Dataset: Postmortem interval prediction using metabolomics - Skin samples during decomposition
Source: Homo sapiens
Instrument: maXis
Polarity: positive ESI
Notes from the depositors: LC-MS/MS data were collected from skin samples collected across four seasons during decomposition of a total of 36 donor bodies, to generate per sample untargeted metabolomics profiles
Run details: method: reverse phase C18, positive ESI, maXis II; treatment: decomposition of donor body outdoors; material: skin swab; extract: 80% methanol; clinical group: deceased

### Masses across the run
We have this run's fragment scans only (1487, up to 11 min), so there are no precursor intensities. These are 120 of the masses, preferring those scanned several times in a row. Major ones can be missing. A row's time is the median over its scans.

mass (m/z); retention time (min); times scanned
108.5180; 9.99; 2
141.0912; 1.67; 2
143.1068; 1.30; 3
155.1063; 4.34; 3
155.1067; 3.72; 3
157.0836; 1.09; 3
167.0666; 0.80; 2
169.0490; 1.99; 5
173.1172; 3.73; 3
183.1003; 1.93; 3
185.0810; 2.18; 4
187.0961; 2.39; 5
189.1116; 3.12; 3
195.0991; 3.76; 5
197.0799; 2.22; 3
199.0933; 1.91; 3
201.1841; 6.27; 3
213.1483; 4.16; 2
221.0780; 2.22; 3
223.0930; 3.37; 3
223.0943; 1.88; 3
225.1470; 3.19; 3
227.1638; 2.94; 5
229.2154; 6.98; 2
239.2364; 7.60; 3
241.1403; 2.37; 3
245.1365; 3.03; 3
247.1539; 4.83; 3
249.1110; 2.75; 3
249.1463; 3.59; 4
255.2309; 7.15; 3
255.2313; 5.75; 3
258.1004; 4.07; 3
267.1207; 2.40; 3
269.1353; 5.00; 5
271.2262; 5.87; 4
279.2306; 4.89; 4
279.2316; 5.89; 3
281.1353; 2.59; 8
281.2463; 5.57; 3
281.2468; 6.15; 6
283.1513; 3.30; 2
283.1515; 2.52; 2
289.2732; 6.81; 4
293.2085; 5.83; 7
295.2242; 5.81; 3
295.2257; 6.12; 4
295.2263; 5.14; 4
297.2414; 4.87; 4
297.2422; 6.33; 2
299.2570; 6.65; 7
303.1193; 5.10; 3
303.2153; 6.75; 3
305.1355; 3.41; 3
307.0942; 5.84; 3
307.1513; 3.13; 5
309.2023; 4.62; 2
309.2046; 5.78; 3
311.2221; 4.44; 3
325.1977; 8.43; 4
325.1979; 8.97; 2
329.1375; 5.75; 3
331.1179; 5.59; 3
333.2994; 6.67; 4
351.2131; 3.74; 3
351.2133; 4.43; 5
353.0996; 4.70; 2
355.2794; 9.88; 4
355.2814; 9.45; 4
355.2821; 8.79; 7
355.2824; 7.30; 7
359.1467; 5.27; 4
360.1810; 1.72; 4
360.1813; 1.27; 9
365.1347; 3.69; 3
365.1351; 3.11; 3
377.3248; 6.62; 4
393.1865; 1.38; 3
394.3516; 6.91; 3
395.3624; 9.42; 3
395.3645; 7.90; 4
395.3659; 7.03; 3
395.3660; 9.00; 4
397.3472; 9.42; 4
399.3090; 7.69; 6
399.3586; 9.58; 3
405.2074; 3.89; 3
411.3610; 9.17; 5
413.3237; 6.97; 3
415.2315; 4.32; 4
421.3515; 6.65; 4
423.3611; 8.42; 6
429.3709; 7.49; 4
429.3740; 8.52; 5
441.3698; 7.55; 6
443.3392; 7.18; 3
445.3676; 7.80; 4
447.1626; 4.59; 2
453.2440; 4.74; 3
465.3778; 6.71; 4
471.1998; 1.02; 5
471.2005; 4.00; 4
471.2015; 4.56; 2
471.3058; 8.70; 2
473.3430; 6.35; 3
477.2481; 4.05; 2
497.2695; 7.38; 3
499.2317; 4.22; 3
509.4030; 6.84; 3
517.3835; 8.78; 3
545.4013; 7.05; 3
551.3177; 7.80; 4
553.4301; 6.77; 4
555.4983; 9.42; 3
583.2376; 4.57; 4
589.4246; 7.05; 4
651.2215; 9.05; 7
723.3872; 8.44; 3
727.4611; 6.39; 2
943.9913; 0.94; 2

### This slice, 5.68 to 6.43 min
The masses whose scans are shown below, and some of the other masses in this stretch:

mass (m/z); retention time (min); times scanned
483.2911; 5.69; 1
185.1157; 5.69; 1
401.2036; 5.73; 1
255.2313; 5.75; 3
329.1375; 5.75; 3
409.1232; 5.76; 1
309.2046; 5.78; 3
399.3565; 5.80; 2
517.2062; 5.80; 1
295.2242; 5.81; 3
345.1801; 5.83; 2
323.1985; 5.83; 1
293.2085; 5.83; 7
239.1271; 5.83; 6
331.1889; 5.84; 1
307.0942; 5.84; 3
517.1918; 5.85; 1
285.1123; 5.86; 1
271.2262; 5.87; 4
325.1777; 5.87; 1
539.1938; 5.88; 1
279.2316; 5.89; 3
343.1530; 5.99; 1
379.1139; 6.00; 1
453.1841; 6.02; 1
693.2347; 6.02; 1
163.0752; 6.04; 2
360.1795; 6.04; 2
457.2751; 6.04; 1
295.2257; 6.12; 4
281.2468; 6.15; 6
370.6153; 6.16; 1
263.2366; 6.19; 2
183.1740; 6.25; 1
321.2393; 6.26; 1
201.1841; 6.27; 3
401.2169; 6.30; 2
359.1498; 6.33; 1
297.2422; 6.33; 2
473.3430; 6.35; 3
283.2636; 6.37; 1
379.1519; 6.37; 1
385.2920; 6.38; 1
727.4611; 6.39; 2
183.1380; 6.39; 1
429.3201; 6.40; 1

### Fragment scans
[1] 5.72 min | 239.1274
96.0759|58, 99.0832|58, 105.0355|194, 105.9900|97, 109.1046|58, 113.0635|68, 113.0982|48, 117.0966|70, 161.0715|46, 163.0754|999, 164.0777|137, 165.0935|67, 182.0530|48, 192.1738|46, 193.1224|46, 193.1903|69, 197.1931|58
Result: Ion C13H19O4+, likely [M+H]+ of C13H18O4; structure open. (p = 0.92). Likely class: Benzene and substituted derivatives. A better scan would help confirm this.
Fragment ions: 163.0754 = C10H11O2+ (loss of C3H8O2) | 193.1224 = C12H17O2+ (loss of CH2O2)

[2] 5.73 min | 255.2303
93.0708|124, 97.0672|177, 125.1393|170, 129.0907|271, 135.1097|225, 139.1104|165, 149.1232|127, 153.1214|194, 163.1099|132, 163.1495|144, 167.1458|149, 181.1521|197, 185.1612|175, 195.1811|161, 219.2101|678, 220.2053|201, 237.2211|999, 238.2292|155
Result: The ion is C16H31O2+.

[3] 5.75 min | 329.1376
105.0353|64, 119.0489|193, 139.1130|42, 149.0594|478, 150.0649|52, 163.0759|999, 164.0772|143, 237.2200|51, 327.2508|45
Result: [M+H]+ of C19H20O5; best candidate, uncertain: 2-(2-benzoyloxyethoxy)ethyl 4-methylbenzoate, Cc1ccc(C(=O)OCCOCCOC(=O)c2ccccc2)cc1. (p = 0.58). Likely class: Benzene and substituted derivatives.
Possible structures for C19H20O5 [M+H]+ (probability): 2-(2-benzoyloxyethoxy)ethyl 4-methylbenzoate, Cc1ccc(C(=O)OCCOCCOC(=O)c2ccccc2)cc1 0.58 | something else 0.42
Fragment ions: 105.0353 = C7H5O+ | 119.0489 = C8H7O+ | 139.1130 = C9H15O+ | 149.0594 = C9H9O2+ | 163.0759 = C10H11O2+

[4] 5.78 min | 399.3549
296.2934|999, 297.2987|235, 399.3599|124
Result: [M+H]+ of C23H46N2O3; probably pendecamaine, CCCCCCCCCCCCCCCC(=O)NCCC[N+](C)(C)CC(=O)[O-] or a near isomer. (p = 0.76).
Fragment ions: 296.2934 = C19H38NO+ | 399.3599 = C23H47N2O3+ precursor

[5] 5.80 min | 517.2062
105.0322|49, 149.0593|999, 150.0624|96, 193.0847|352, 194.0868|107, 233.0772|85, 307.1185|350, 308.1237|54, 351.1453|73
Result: Ion formula probably C27H33O10+. (p = 0.87). Likely class: Benzene and substituted derivatives. A better scan would help confirm this.
Possible structures for C27H32O10 [M+H]+ (probability): O=C(CCCC(=O)OCCOCCOC(=O)c1ccccc1)OCCOCCOC(=O)c1ccccc1 (in silico) 0.12 | CC(C)(C(=O)OCCOCCOC(=O)c1ccccc1)C(=O)OCCOCCOC(=O)c1ccccc1 (in silico) 0.03 | something else 0.85
Fragment ions: 105.0322 = C7H5O+ | 149.0593 = C9H9O2+ | 193.0847 = C11H13O3+ | 307.1185 = C16H19O6+ | 351.1453 = C18H23O7+

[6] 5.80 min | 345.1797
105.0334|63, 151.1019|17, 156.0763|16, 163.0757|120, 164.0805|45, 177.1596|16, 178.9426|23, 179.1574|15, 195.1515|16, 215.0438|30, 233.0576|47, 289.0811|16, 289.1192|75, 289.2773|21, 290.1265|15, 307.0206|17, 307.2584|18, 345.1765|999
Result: Mass differences fit C4H8 to 289.1192. Candidate ion formulas, none certain: C19H25N2O4+ 0.32. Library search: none.

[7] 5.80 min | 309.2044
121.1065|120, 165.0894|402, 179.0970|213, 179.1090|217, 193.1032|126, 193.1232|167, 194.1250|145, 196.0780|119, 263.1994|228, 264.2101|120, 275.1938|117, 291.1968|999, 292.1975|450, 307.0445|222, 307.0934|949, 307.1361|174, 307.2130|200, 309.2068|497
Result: Ion formula probably C18H29O4+.

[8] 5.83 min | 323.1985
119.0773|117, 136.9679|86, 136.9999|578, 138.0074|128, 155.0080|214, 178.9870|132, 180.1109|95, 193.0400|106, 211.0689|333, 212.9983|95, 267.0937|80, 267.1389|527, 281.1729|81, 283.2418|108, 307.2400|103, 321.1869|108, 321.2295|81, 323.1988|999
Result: Ion formula probably C15H32O5P+. A better scan would help confirm this.

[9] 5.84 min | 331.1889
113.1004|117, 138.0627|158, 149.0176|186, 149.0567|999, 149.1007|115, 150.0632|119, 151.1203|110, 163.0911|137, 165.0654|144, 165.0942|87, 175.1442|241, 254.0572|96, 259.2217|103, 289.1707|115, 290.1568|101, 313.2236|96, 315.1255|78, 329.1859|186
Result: Ion formula probably C18H28NaO4+. A better scan would help confirm this.

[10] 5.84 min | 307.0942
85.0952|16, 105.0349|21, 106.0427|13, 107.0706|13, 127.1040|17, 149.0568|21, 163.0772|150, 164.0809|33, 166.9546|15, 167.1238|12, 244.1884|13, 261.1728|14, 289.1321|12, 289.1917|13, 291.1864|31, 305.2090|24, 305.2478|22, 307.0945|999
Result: Ion formula probably C17H16NaO4+. A better scan would help confirm this. (p = 0.85).
Possible structures for C17H16O4 [M+Na]+ (probability): CC(COC(=O)c1ccccc1)OC(=O)c1ccccc1 0.17 | 3-benzoyloxypropyl benzoate, O=C(OCCCOC(=O)c1ccccc1)c1ccccc1 0.10 | something else 0.73
Fragment ions: 105.0349 = C7H5O+ | 149.0568 = C7H10NaO2+ | 163.0772 = C10H11O2+ | 307.0945 = C17H16NaO4+ precursor

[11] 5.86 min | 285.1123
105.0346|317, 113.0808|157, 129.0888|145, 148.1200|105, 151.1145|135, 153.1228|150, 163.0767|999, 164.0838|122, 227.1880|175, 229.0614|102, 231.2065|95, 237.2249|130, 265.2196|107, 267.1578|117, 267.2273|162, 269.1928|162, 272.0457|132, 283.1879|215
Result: Ion C17H17O4+, likely [M+H]+ of C17H16O4; structure open.

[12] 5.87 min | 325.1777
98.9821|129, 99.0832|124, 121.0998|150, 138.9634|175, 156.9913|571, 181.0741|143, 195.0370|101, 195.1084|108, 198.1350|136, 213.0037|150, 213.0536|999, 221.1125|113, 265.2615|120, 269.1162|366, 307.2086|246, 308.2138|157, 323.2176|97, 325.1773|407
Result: Ion formula probably C14H30O6P+. (p = 0.56).
Possible structures for C14H29O6P [M+H]+ (probability): butyl dibutoxyphosphorylmethyl carbonate, CCCCOC(=O)OCP(=O)(OCCCC)OCCCC 0.29 | something else 0.71
Fragment ions: 121.0998 = C9H13+ | 156.9913 = C2H6O6P+ | 213.0536 = C6H14O6P+ | 269.1162 = C10H22O6P+ (loss of C4H8) | 325.1773 = C14H30O6P+ precursor

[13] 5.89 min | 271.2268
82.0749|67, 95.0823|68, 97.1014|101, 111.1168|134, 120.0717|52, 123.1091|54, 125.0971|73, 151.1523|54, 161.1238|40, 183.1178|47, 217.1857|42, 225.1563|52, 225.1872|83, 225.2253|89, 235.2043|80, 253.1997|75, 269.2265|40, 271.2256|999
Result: Ion formula probably C16H31O3+.

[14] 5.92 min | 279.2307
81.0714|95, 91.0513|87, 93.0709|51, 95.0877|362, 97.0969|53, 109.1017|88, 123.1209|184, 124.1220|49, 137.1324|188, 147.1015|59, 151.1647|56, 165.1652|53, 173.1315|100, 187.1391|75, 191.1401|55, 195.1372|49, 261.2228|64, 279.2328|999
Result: The ion is C18H31O2+.

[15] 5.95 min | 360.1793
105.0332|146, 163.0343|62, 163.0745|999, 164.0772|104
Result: [M+NH4]+ of C20H22O5; best candidate, uncertain: Di(propylene glycol) dibenzoate, CC(COCC(C)OC(=O)c1ccccc1)OC(=O)c1ccccc1. (p = 0.62). Likely class: Benzene and substituted derivatives.
Possible structures for C20H22O5 [M+NH4]+ (probability): Di(propylene glycol) dibenzoate, CC(COCC(C)OC(=O)c1ccccc1)OC(=O)c1ccccc1 0.62 | 2-(2-benzoyloxypropoxy)propyl benzoate, CC(COC(=O)c1ccccc1)OCC(C)OC(=O)c1ccccc1 0.14 | 2-(1-benzoyloxypropan-2-yloxy)propyl benzoate, CC(COC(=O)c1ccccc1)OC(C)COC(=O)c1ccccc1 0.06 | 3-(3-benzoyloxypropoxy)propyl benzoate, O=C(OCCCOCCCOC(=O)c1ccccc1)c1ccccc1 0.04 | something else 0.14
Fragment ions: 105.0332 = C7H5O+ | 163.0745 = C10H11O2+

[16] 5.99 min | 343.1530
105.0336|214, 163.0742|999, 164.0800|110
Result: [M+H]+ of C20H22O5; best candidate, uncertain: Di(propylene glycol) dibenzoate, CC(COCC(C)OC(=O)c1ccccc1)OC(=O)c1ccccc1. (p = 0.61). Likely class: Benzene and substituted derivatives.
Possible structures for C20H22O5 [M+H]+ (probability): Di(propylene glycol) dibenzoate, CC(COCC(C)OC(=O)c1ccccc1)OC(=O)c1ccccc1 0.61 | 2-(2-benzoyloxypropoxy)propyl benzoate, CC(COC(=O)c1ccccc1)OCC(C)OC(=O)c1ccccc1 0.11 | 3-(3-benzoyloxypropoxy)propyl benzoate, O=C(OCCCOCCCOC(=O)c1ccccc1)c1ccccc1 0.10 | 2-(1-benzoyloxypropan-2-yloxy)propyl benzoate, CC(COC(=O)c1ccccc1)OC(C)COC(=O)c1ccccc1 0.09 | something else 0.09
Fragment ions: 105.0336 = C7H5O+ | 163.0742 = C10H11O2+

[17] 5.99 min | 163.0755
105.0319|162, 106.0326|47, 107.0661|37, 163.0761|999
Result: Ion formula probably C10H11O2+. May be an in-source fragment. (p = 0.89).
Fragment ions: 105.0319 = C7H5O+ (loss of C3H6O) | 163.0761 = C10H11O2+ precursor

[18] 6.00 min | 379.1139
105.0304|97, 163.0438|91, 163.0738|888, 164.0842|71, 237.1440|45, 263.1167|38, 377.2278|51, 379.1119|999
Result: Ion formula probably C20H20NaO6+. A better scan would help confirm this. (p = 0.69).
Fragment ions: 105.0304 = C5H6NaO+ | 379.1119 = C20H20NaO6+ precursor

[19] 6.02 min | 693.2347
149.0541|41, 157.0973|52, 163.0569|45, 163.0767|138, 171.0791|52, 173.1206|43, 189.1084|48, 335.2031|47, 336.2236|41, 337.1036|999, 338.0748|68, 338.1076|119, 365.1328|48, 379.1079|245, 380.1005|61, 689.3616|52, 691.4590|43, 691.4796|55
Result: No formula scored well. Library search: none.

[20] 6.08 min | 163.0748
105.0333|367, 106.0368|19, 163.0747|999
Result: The ion is C10H11O2+. (p = 1.00).
Possible structures (probability): Allyl benzoate, C=CCOC(=O)c1ccccc1 as [M+H]+ 0.38 | Benzoylacetone, CC(=O)CC(=O)c1ccccc1 as [M+H]+ 0.11 | 3-hydroxypropyl benzoate, O=C(OCCCO)c1ccccc1 as [M+H-H2O]+ 0.06 | something else 0.45
Fragment ions: 105.0333 = C7H5O+ (loss of C3H6O) | 163.0747 = C10H11O2+ precursor

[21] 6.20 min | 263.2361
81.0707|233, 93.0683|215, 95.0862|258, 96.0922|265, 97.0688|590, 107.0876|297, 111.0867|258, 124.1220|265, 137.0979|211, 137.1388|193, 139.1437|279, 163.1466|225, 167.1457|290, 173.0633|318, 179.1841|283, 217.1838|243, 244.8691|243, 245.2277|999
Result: Mass differences fit H2O to 245.2277. By mass alone: 137.0979 C9H13O+, 95.0862 C7H11+, 81.0707 C6H9+. No formula scored well. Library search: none.

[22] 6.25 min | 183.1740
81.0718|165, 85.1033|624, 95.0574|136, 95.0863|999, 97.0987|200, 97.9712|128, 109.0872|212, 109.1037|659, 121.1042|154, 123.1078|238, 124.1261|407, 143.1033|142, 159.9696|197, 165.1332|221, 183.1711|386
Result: The ion is C12H23O+. A better scan would help confirm this. Some main peaks are unassigned, so the spectrum may be mixed.

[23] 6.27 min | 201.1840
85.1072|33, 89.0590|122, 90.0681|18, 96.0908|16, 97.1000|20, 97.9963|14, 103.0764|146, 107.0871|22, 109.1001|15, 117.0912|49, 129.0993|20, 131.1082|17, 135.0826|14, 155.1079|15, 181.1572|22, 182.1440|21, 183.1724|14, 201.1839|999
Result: Ion C12H25O2+, likely [M+H]+ of C12H24O2; structure open. (p = 0.82).
Possible structures for C12H24O2 [M+H]+ (probability): Dodecanoic acid, CCCCCCCCCCCC(=O)O 0.24 | Decyl acetate, CCCCCCCCCCOC(C)=O 0.16 | something else 0.60
Fragment ions: 97.1000 = C7H13+ | 103.0764 = C5H11O2+ (loss of C7H14) | 107.0871 = C8H11+ | 109.1001 = C8H13+ | 117.0912 = C6H13O2+ (loss of C6H12) | 131.1082 = C7H15O2+ (loss of C5H10) | 201.1839 = C12H25O2+ precursor

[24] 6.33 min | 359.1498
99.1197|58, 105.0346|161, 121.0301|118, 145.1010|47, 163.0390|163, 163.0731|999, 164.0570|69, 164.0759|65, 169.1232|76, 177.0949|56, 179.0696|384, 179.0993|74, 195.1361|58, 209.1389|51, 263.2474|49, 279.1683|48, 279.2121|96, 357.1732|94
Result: The ion is C20H23O6+. A better scan would help confirm this. Some main peaks are unassigned, so the spectrum may be mixed.

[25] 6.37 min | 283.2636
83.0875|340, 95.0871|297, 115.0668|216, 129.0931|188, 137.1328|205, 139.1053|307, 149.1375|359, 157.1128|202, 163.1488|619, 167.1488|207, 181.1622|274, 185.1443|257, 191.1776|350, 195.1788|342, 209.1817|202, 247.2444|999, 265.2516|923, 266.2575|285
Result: The ion is C18H35O2+. Some main peaks are unassigned, so the spectrum may be mixed.

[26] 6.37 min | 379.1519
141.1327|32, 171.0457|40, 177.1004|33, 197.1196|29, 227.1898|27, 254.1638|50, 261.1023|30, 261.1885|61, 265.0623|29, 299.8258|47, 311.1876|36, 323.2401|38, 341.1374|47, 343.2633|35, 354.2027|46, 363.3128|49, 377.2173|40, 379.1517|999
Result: Ion formula probably C21H24NaO5+. This ion alone may not settle the call.

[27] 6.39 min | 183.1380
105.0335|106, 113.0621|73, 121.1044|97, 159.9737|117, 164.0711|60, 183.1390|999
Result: Ion formula probably C11H19O2+. A better scan would help confirm this.

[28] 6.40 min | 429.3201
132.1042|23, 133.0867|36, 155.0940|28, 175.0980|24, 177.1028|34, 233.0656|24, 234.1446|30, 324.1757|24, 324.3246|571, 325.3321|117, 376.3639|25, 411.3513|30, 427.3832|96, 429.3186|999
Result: Ion formula probably C22H46NaO6+. This ion alone may not settle the call.

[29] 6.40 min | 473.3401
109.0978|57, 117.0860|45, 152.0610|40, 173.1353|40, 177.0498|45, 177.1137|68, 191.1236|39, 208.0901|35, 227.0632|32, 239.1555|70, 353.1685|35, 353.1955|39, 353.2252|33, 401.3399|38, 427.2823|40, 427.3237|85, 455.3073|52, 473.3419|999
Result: Ion formula probably C24H50NaO7+. This ion alone may not settle the call.

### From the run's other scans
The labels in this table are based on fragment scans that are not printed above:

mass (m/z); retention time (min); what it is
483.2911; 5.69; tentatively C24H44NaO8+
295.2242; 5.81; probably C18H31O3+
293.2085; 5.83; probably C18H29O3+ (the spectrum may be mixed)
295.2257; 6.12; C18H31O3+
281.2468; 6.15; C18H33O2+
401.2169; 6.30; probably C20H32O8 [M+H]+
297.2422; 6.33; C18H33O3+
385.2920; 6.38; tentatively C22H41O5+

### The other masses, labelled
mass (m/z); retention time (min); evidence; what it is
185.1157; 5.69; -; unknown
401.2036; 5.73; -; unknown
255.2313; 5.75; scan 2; probably C16H31O2+
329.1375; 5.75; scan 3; tentatively 2-(2-benzoyloxyethoxy)ethyl 4-methylbenzoate, C19H20O5 [M+H]+, usually a lab contaminant
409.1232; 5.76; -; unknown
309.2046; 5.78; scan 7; tentatively C18H29O4+
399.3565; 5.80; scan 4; likely pendecamaine or an isomer, C23H46N2O3 [M+H]+, usually a lab contaminant
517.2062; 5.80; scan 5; tentatively C27H33O10+
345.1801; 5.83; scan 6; unknown
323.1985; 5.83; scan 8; tentatively C15H32O5P+
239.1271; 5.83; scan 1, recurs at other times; probably C13H18O4 [M+H]+ (perhaps background, or a peak's tail)
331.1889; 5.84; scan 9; tentatively C18H28NaO4+
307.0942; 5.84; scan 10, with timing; probably [M+Na]+ of the molecule that gives 285.1123 (C17H16O4)
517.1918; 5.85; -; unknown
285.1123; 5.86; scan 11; probably C17H16O4 [M+H]+
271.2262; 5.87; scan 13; tentatively C16H31O3+
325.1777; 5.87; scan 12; tentatively C14H30O6P+
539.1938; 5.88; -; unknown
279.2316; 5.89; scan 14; probably C18H31O2+
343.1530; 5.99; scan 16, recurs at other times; tentatively Di(propylene glycol) dibenzoate, C20H22O5 [M+H]+, usually a lab contaminant (perhaps background, or a peak's tail)
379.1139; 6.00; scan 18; tentatively C20H20NaO6+
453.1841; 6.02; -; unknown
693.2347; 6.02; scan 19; unknown
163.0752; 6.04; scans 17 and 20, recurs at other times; tentatively C10H11O2+ (perhaps background, or a peak's tail)
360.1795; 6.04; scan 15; tentatively Di(propylene glycol) dibenzoate, C20H22O5 [M+NH4]+, usually a lab contaminant
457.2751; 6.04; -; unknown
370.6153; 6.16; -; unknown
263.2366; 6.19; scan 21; unknown
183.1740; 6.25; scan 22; probably C12H23O+ (the spectrum may be mixed)
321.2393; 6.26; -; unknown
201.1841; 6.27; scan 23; probably C12H24O2 [M+H]+
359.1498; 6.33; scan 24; probably C20H23O6+ (the spectrum may be mixed)
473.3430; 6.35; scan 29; tentatively C24H50NaO7+
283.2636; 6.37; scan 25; probably C18H35O2+ (the spectrum may be mixed)
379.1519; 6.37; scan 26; tentatively C21H24NaO5+
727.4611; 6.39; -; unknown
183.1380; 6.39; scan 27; tentatively C11H19O2+
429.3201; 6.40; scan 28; tentatively C22H46NaO6+

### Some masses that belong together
- At 5.86 min, 2 masses probably come from one molecule, C17H16O4: 285.1123 [M+H]+ and 307.0942 [M+Na]+.